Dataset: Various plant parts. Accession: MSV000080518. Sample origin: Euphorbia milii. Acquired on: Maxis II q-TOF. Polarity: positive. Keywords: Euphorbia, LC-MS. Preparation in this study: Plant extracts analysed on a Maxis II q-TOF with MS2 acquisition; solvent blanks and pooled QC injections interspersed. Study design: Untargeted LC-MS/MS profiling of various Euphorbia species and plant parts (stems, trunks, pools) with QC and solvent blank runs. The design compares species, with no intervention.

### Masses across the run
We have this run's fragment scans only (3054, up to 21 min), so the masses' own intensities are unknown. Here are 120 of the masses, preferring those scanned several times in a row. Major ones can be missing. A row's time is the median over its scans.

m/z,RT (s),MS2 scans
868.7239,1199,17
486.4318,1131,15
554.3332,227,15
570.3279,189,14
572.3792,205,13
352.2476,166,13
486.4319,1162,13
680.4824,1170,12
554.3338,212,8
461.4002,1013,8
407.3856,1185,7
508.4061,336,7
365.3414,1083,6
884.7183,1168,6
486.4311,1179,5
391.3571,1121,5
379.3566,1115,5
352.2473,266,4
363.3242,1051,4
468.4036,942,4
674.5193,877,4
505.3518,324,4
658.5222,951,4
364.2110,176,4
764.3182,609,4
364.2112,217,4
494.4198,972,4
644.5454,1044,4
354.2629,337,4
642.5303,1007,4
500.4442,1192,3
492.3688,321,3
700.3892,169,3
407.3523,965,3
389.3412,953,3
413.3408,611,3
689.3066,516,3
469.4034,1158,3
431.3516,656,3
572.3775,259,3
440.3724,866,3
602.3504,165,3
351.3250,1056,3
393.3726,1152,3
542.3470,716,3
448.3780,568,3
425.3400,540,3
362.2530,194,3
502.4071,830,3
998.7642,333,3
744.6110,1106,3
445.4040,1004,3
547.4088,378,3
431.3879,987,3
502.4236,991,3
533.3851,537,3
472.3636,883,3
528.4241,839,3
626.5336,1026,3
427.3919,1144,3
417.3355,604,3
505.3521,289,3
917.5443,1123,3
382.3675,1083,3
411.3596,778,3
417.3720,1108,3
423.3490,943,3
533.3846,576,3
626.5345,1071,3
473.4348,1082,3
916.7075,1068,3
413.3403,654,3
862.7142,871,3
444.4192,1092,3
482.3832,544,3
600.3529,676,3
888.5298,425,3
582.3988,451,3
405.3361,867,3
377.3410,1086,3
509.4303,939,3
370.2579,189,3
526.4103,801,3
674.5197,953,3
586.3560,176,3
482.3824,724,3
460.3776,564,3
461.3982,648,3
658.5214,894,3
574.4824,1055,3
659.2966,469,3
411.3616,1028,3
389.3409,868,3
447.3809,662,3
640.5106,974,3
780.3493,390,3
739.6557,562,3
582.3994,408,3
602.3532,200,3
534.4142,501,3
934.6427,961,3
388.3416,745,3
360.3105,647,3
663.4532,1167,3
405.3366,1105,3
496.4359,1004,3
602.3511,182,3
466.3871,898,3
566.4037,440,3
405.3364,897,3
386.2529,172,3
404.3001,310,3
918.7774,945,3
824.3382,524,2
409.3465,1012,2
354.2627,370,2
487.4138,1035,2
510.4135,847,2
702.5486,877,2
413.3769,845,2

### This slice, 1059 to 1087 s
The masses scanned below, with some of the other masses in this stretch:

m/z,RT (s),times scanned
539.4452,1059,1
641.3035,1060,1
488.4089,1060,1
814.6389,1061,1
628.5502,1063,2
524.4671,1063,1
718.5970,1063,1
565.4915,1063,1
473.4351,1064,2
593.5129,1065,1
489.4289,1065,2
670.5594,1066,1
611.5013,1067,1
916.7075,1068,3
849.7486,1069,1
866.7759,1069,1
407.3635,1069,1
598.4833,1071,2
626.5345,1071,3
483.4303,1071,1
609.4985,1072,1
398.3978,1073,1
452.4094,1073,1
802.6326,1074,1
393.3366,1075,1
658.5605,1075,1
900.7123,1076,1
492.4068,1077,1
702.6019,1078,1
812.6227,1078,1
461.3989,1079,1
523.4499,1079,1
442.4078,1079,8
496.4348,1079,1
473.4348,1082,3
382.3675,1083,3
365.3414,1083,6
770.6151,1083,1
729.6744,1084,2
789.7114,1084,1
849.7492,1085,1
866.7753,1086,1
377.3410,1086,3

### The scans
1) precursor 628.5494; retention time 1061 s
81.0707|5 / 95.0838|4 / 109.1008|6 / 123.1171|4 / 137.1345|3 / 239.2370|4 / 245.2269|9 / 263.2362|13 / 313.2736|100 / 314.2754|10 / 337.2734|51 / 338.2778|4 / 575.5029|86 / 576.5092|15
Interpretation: Best ion formula, uncertain: C37H74NO6+.
Fragment ions: 81.0707 C6H9+; 95.0838 C7H11+; 109.1008 C8H13+; 123.1171 C9H15+; 245.2269 C18H29+; 263.2362 C18H31O+; 313.2736 C19H37O3+; 337.2734 C21H37O3+; 575.5029 C37H67O4+

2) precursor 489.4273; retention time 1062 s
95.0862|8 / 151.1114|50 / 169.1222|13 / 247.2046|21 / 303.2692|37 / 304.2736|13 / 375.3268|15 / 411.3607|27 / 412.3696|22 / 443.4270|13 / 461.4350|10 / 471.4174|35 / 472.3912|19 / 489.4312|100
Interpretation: Ion formula C32H57O3+; adduct and structure open. A better scan would help confirm this. Confidence 0.91.
Fragment ions: 95.0862 C7H11+; 151.1114 C10H15O+; 169.1222 C10H17O2+; 247.2046 C17H27O+; 303.2692 C21H35O+; 375.3268 C25H43O2+; 411.3607 C29H47O+; 443.4270 C31H55O+; 461.4350 C31H57O2+; 471.4174 C32H55O2+; 489.4312 C32H57O3+ (precursor)

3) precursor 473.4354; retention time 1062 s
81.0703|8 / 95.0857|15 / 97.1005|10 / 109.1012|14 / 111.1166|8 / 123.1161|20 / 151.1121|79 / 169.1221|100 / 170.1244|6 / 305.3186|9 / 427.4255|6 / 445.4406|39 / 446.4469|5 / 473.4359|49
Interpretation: Best ion formula, uncertain: C32H57O2+. Confidence 0.82.
Fragment ions: 81.0703 C6H9+; 95.0857 C7H11+; 97.1005 C7H13+; 109.1012 C8H13+; 111.1166 C8H15+; 123.1161 C9H15+; 151.1121 C10H15O+; 169.1221 C10H17O2+; 305.3186 C22H41+; 427.4255 C31H55+; 445.4406 C31H57O+; 473.4359 C32H57O2+ (precursor)

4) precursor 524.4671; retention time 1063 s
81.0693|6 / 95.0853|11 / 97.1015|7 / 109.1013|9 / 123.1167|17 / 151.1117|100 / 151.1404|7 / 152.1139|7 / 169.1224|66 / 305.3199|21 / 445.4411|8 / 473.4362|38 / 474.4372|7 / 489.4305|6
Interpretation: Ion C32H62NO4+, likely [M+NH4]+ of C32H58O4; structure open. Confidence 0.99.
Fragment ions: 81.0693 C6H9+; 95.0853 C7H11+; 97.1015 C7H13+; 109.1013 C8H13+; 123.1167 C9H15+; 151.1117 C10H15O+; 169.1224 C10H17O2+; 305.3199 C22H41+; 445.4411 C31H57O+; 489.4305 C32H57O3+

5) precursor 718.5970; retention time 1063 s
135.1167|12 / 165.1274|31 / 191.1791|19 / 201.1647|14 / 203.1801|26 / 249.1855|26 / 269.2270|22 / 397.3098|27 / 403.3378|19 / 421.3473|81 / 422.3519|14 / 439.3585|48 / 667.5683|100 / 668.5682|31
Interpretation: Best ion formula, uncertain: C44H80NO6+. A better scan would help confirm this. Confidence 0.62.
Fragment ions: 135.1167 C10H15+; 165.1274 C11H17O+; 191.1791 C14H23+; 201.1647 C15H21+; 203.1801 C15H23+; 249.1855 C16H25O2+; 269.2270 C20H29+; 403.3378 C23H47O5+; 421.3473 C23H49O6+

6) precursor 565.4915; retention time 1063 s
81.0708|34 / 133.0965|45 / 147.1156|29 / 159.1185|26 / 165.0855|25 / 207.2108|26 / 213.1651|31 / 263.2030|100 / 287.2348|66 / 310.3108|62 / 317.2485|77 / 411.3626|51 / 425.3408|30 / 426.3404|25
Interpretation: Best ion formula, uncertain: C34H65N2O4+. Another ion of the same compound would help confirm this. Confidence 0.51.
Fragment ions: 81.0708 C6H9+; 147.1156 C11H15+; 165.0855 C5H13N2O4+; 207.2108 C15H27+; 213.1651 C16H21+; 263.2030 C17H27O2+; 310.3108 C20H40NO+; 425.3408 C24H45N2O4+

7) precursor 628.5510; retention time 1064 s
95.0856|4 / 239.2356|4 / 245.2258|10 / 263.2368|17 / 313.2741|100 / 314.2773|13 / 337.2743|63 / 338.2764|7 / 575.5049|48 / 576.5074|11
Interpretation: Best ion formula, uncertain: C37H74NO6+.
Fragment ions: 245.2258 C18H29+; 263.2368 C18H31O+; 313.2741 C19H37O3+; 337.2743 C21H37O3+; 575.5049 C37H67O4+

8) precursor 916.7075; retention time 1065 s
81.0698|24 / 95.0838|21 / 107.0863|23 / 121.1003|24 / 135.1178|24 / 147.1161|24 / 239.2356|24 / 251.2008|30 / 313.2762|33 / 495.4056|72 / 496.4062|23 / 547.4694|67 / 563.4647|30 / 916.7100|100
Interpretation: Small ions: 135.1178 C10H15+, 107.0863 C8H11+.

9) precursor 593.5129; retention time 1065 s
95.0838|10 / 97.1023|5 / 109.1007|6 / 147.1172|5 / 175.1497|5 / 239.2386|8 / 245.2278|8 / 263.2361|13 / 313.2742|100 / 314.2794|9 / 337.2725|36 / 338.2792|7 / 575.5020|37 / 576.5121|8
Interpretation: Ion C37H69O5+, likely [M+H]+ of C37H68O5; structure open. Confidence 0.98. Likely class: Glycerolipids.
Fragment ions: 95.0838 C7H11+; 97.1023 C7H13+; 109.1007 C8H13+; 147.1172 C11H15+; 175.1497 C13H19+; 239.2386 C16H31O+; 245.2278 C18H29+; 263.2361 C18H31O+; 313.2742 C19H37O3+; 337.2725 C21H37O3+; 575.5020 C37H67O4+

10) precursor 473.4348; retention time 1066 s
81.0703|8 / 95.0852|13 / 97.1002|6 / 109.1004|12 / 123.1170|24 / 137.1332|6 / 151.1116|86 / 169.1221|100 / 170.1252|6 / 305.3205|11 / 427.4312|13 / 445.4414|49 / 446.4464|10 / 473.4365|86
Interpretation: Best ion formula, uncertain: C32H57O2+. Confidence 0.82.
Fragment ions: 81.0703 C6H9+; 95.0852 C7H11+; 97.1002 C7H13+; 109.1004 C8H13+; 123.1170 C9H15+; 137.1332 C10H17+; 151.1116 C10H15O+; 169.1221 C10H17O2+; 305.3205 C22H41+; 427.4312 C31H55+; 445.4414 C31H57O+; 473.4365 C32H57O2+ (precursor)

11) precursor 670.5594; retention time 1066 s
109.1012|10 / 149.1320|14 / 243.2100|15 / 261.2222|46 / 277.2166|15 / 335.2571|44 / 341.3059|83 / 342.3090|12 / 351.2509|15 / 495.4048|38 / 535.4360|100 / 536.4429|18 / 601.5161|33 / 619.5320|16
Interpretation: Ion formula C39H76NO7+; adduct and structure open. Confidence 0.97.
Fragment ions: 109.1012 C8H13+; 243.2100 C18H27+; 261.2222 C18H29O+; 277.2166 C18H29O2+; 335.2571 C21H35O3+; 341.3059 C21H41O3+; 351.2509 C21H35O4+; 495.4048 C30H55O5+

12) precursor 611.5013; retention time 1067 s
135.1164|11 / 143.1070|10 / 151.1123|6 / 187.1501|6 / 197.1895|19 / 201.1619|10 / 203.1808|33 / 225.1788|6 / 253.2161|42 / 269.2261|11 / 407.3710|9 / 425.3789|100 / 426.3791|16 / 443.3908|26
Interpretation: Best ion formula, uncertain: C40H67O4+. Confidence 0.74.
Fragment ions: 135.1164 C10H15+; 143.1070 C8H15O2+; 151.1123 C10H15O+; 197.1895 C13H25O+; 201.1619 C15H21+; 203.1808 C15H23+; 253.2161 C16H29O2+; 269.2261 C20H29+; 407.3710 C30H47+; 425.3789 C30H49O+; 443.3908 C30H51O2+

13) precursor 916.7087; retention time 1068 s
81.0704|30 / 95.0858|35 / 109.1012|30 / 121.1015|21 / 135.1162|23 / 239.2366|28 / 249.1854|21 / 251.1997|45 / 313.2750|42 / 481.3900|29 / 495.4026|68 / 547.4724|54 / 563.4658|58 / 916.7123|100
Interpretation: Small ions: 81.0704 C6H9+.

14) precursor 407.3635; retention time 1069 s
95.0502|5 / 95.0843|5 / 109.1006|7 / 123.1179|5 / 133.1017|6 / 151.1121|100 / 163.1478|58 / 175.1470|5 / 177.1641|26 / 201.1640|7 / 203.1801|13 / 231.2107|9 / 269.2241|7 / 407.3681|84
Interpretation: Best ion formula, uncertain: C30H47+. A better scan would help confirm this.

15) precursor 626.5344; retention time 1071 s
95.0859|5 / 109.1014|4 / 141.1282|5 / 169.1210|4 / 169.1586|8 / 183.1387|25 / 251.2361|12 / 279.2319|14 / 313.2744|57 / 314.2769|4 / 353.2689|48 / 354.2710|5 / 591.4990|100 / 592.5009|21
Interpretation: Best ion formula, uncertain: C37H72NO6+.
Fragment ions: 95.0859 C7H11+; 109.1014 C8H13+; 141.1282 C9H17O+; 169.1586 C11H21O+; 183.1387 C11H19O2+; 251.2361 C17H31O+; 279.2319 C18H31O2+; 313.2744 C19H37O3+; 353.2689 C21H37O4+; 591.4990 C37H67O5+

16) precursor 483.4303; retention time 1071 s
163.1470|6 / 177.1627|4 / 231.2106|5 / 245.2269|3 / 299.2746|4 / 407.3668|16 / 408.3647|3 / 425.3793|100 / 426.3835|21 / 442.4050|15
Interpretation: Best ion formula, uncertain: C32H55N2O+. Confidence 0.55.
Fragment ions: 163.1470 C12H19+; 177.1627 C13H21+; 231.2106 C17H27+; 299.2746 C22H35+; 407.3668 C30H47+; 425.3793 C30H49O+; 442.4050 C30H52NO+

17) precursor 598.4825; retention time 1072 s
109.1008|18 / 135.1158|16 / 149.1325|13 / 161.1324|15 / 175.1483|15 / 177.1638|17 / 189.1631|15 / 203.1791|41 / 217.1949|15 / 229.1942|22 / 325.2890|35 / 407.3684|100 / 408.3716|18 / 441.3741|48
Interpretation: Ion C38H64NO4+, likely [M+NH4]+ of C38H60O4; structure open. Confidence 0.92.
Fragment ions: 109.1008 C8H13+; 135.1158 C10H15+; 175.1483 C13H19+; 177.1638 C13H21+; 189.1631 C14H21+; 203.1791 C15H23+; 217.1949 C16H25+; 229.1942 C17H25+; 325.2890 C24H37+; 407.3684 C30H47+; 441.3741 C30H49O2+

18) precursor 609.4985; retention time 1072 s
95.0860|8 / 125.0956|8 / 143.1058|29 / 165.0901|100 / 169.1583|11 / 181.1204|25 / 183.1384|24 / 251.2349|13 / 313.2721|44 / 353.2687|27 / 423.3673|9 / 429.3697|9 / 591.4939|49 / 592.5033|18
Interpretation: Small ions: 95.0860 C7H11+.

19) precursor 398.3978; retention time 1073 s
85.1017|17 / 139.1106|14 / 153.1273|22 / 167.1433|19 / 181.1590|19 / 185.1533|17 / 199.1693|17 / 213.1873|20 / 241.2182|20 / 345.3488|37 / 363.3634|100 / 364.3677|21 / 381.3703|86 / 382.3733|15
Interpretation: Ion C25H52NO2+, likely [M+NH4]+ of C25H48O2; structure open. Confidence 0.85.
Fragment ions: 85.1017 C6H13+; 139.1106 C9H15O+; 153.1273 C10H17O+; 167.1433 C11H19O+; 181.1590 C12H21O+; 185.1533 C11H21O2+; 199.1693 C12H23O2+; 241.2182 C15H29O2+; 345.3488 C25H45+; 363.3634 C25H47O+; 381.3703 C25H49O2+

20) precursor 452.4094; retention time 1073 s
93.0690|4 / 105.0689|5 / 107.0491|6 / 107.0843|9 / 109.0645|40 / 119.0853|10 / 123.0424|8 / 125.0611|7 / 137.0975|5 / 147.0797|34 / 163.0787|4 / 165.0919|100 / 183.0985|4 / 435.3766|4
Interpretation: Tentative formulas, best first: C28H54NO3+ 0.76. The first would be C28H53NO3 as [M+H]+. Assuming C28H54NO3+: fragments: 165.0919 C10H13O2+, 147.0797 C10H11O+, 137.0975 C9H13O+, 125.0611 C7H9O2+, 123.0424 C7H7O2+, 119.0853 C9H11+, 109.0645 C7H9O+, 107.0843 C8H11+, 107.0491 C7H7O+, 105.0689 C8H9+.

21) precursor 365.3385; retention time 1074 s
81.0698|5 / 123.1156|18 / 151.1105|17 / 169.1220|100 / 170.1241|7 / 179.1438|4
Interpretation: Best ion formula, uncertain: C24H45O2+. A better scan would help confirm this. Confidence 0.86.
Fragment ions: 81.0698 C6H9+; 123.1156 C9H15+; 151.1105 C10H15O+; 169.1220 C10H17O2+

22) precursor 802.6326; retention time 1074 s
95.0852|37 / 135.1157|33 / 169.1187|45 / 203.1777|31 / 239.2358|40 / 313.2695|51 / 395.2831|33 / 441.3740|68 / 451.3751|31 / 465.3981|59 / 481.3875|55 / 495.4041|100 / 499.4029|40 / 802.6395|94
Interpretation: Best ion formula, uncertain: C45H89NO8P+. Confidence 0.55.
Fragment ions: 95.0852 C7H11+; 135.1157 C10H15+; 203.1777 C15H23+; 239.2358 C16H31O+; 313.2695 C19H37O3+; 441.3740 C30H49O2+; 451.3751 C28H51O4+; 465.3981 C29H53O4+; 481.3875 C29H53O5+; 495.4041 C30H55O5+; 802.6395 C45H89NO8P+ (precursor)

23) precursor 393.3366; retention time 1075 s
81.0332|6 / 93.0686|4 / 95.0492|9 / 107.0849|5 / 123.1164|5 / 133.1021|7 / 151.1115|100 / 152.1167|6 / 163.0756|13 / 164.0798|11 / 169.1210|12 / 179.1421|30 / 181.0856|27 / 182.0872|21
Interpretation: Best ion formula, uncertain: C25H45O3+. Confidence 0.53.
Possible structures for C25H44O3 [M+H]+ (probability): 15-(3-methyl-5-pentylfuran-2-yl)pentadecanoic acid, CCCCCc1cc(C)c(CCCCCCCCCCCCCCC(=O)O)o1 (13%); not listed (87%)
Fragment ions: 81.0332 C5H5O+; 93.0686 C7H9+; 95.0492 C6H7O+; 107.0849 C8H11+; 123.1164 C9H15+; 151.1115 C10H15O+; 163.0756 C10H11O2+; 169.1210 C10H17O2+; 179.1421 C12H19O+; 181.0856 C10H13O3+

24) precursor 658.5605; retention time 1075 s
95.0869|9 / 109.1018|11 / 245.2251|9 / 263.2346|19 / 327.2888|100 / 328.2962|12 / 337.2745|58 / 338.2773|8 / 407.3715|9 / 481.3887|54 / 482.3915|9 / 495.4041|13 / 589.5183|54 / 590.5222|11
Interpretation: Best ion formula, uncertain: C38H76NO7+.
Fragment ions: 95.0869 C7H11+; 109.1018 C8H13+; 245.2251 C18H29+; 263.2346 C18H31O+; 327.2888 C20H39O3+; 337.2745 C21H37O3+

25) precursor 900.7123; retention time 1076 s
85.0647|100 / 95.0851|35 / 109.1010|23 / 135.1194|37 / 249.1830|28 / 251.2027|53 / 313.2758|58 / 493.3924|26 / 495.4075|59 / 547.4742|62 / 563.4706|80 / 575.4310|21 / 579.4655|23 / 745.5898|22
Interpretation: Not annotated.

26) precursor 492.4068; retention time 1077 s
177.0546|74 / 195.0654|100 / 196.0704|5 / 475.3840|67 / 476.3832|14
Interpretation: [M+NH4]+ of C30H50O4; a weak lead is icosyl (E)-3-(4-hydroxy-3-methoxyphenyl)prop-2-enoate, CCCCCCCCCCCCCCCCCCCCOC(=O)C=Cc1ccc(O)c(OC)c1 or something close to it. Confidence 0.59. Likely class: Cinnamic acids and derivatives. A better scan would help confirm this.
Fragment ions: 177.0546 C10H9O3+; 195.0654 C10H11O4+

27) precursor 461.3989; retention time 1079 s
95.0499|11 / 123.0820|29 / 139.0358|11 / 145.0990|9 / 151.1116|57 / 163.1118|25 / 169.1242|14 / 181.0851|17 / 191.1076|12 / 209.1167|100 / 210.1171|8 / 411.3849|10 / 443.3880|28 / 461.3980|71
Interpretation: Best ion formula, uncertain: C30H53O3+. Confidence 0.85.
Fragment ions: 95.0499 C6H7O+; 123.0820 C8H11O+; 145.0990 C11H13+; 151.1116 C10H15O+; 163.1118 C11H15O+; 181.0851 C10H13O3+; 191.1076 C12H15O2+; 209.1167 C12H17O3+; 411.3849 C26H51O3+; 443.3880 C30H51O2+; 461.3980 C30H53O3+ (precursor)

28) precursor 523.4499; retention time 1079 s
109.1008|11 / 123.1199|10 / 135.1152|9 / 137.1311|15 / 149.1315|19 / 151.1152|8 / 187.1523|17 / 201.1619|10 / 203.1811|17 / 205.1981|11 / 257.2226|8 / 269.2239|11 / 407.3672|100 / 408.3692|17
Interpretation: Best ion formula, uncertain: C36H59O2+. Confidence 0.81.
Fragment ions: 109.1008 C8H13+; 135.1152 C10H15+; 137.1311 C10H17+; 201.1619 C15H21+; 203.1811 C15H23+; 269.2239 C20H29+; 407.3672 C30H47+

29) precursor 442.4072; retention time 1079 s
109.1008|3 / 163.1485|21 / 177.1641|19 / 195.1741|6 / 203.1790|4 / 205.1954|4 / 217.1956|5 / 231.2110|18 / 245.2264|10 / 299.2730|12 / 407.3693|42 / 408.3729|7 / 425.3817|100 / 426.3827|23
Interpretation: Tentative formulas, best first: C30H52NO+ 0.80; C27H56NOS+ 0.19. The first would be C30H51NO as [M+H]+. Assuming C30H52NO+: assigned product ions: 425.3817 C30H49O+, 407.3693 C30H47+, 299.2730 C22H35+, 245.2264 C18H29+, 231.2110 C17H27+, 217.1956 C16H25+, 205.1954 C15H25+, 203.1790 C15H23+, 195.1741 C13H23O+, 177.1641 C13H21+, 163.1485 C12H19+. Losses from the precursor: NH3 to 425.3817, H2O + NH3 to 407.3693.

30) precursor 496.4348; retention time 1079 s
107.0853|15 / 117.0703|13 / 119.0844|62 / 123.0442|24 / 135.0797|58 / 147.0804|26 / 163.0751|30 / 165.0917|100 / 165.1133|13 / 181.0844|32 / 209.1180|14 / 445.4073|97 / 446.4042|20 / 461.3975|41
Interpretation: Best ion formula, uncertain: C30H58NO4+. A better scan would help confirm this. Confidence 0.57.
Fragment ions: 107.0853 C8H11+; 117.0703 C9H9+; 119.0844 C9H11+; 123.0442 C7H7O2+; 135.0797 C9H11O+; 147.0804 C10H11O+; 163.0751 C10H11O2+; 165.0917 C10H13O2+; 165.1133 C7H17O4+; 181.0844 C10H13O3+; 209.1180 C12H17O3+; 461.3975 C30H53O3+

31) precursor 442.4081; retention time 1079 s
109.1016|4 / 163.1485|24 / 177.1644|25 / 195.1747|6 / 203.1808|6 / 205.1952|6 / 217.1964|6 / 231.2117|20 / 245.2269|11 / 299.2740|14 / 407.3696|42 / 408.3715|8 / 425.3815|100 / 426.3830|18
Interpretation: Best ion formula, uncertain: C30H52NO+. Another ion of the same compound would help confirm this. Confidence 0.62.
Fragment ions: 109.1016 C8H13+; 163.1485 C12H19+; 177.1644 C13H21+; 195.1747 C13H23O+; 203.1808 C15H23+; 205.1952 C15H25+; 217.1964 C16H25+; 231.2117 C17H27+; 245.2269 C18H29+; 299.2740 C22H35+; 407.3696 C30H47+; 425.3815 C30H49O+

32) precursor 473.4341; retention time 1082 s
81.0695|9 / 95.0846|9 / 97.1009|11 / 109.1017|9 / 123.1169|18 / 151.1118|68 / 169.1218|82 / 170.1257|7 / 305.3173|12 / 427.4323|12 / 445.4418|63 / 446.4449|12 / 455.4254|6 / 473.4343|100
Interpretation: Best ion formula, uncertain: C32H57O2+. Confidence 0.82.
Fragment ions: 81.0695 C6H9+; 95.0846 C7H11+; 97.1009 C7H13+; 109.1017 C8H13+; 123.1169 C9H15+; 151.1118 C10H15O+; 169.1218 C10H17O2+; 305.3173 C22H41+; 427.4323 C31H55+; 445.4418 C31H57O+; 455.4254 C32H55O+; 473.4343 C32H57O2+ (precursor)

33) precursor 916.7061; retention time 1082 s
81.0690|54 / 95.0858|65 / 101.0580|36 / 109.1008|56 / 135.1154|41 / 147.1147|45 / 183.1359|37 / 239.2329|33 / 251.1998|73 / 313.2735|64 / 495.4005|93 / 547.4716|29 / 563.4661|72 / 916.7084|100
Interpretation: No annotation.

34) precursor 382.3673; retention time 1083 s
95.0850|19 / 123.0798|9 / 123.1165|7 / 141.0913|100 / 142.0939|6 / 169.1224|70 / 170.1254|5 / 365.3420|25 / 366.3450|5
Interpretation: Best ion formula, uncertain: C24H48NO2+. Confidence 0.73.
Fragment ions: 95.0850 C7H11+; 123.0798 C8H11O+; 123.1165 C9H15+; 141.0913 C8H13O2+; 169.1224 C10H17O2+; 365.3420 C24H45O2+

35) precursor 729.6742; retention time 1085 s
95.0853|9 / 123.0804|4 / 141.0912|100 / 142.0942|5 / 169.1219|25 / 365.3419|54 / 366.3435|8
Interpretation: Best ion formula, uncertain: C48H89O4+. Confidence 0.58.
Fragment ions: 95.0853 C7H11+; 123.0804 C8H11O+; 141.0912 C8H13O2+; 169.1219 C10H17O2+; 365.3419 C24H45O2+

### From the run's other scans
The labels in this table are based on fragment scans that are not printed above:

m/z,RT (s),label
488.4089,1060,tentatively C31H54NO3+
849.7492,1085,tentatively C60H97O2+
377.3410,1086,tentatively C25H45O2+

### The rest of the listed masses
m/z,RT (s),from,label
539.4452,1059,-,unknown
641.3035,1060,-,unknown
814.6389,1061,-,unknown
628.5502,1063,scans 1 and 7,tentatively C37H74NO6+
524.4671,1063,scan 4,probably C32H58O4 [M+NH4]+
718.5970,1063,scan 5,tentatively C44H80NO6+
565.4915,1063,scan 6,tentatively C34H65N2O4+
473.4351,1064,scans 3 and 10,tentatively C32H57O2+
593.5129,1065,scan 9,probably C37H68O5 [M+H]+
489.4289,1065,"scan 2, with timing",probably [M+H-H2O]+ of the molecule that gives 524.4671 (C32H58O4)
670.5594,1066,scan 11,C39H76NO7+
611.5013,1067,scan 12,tentatively C40H67O4+
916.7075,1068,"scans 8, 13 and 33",unknown
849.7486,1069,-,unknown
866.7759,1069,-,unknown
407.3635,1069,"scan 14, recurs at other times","tentatively C30H47+ (perhaps background, or a peak's tail)"
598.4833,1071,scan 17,probably C38H60O4 [M+NH4]+
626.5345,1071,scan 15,tentatively C37H72NO6+
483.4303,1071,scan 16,tentatively C32H55N2O+
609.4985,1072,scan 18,unknown
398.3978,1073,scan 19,probably C25H48O2 [M+NH4]+
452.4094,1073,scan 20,unknown
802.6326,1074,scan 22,tentatively C45H89NO8P+
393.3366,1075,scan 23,tentatively C25H45O3+
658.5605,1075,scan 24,tentatively C38H76NO7+
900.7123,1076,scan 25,unknown
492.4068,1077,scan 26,"tentatively icosyl (E)-3-(4-hydroxy-3-methoxyphenyl)prop-2-enoate or an isomer, C30H50O4 [M+NH4]+"
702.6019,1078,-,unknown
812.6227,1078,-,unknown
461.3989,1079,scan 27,tentatively C30H53O3+
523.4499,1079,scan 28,tentatively C36H59O2+
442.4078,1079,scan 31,tentatively C30H52NO+
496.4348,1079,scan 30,tentatively C30H58NO4+
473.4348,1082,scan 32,tentatively C32H57O2+
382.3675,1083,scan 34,tentatively C24H48NO2+
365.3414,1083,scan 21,tentatively C24H45O2+
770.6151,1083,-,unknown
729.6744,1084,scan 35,tentatively C48H89O4+
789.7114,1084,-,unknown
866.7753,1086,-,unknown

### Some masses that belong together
- At 1063 s, 2 masses probably come from one molecule, C32H58O4: 524.4671 [M+NH4]+ and 489.4289 [M+H-H2O]+.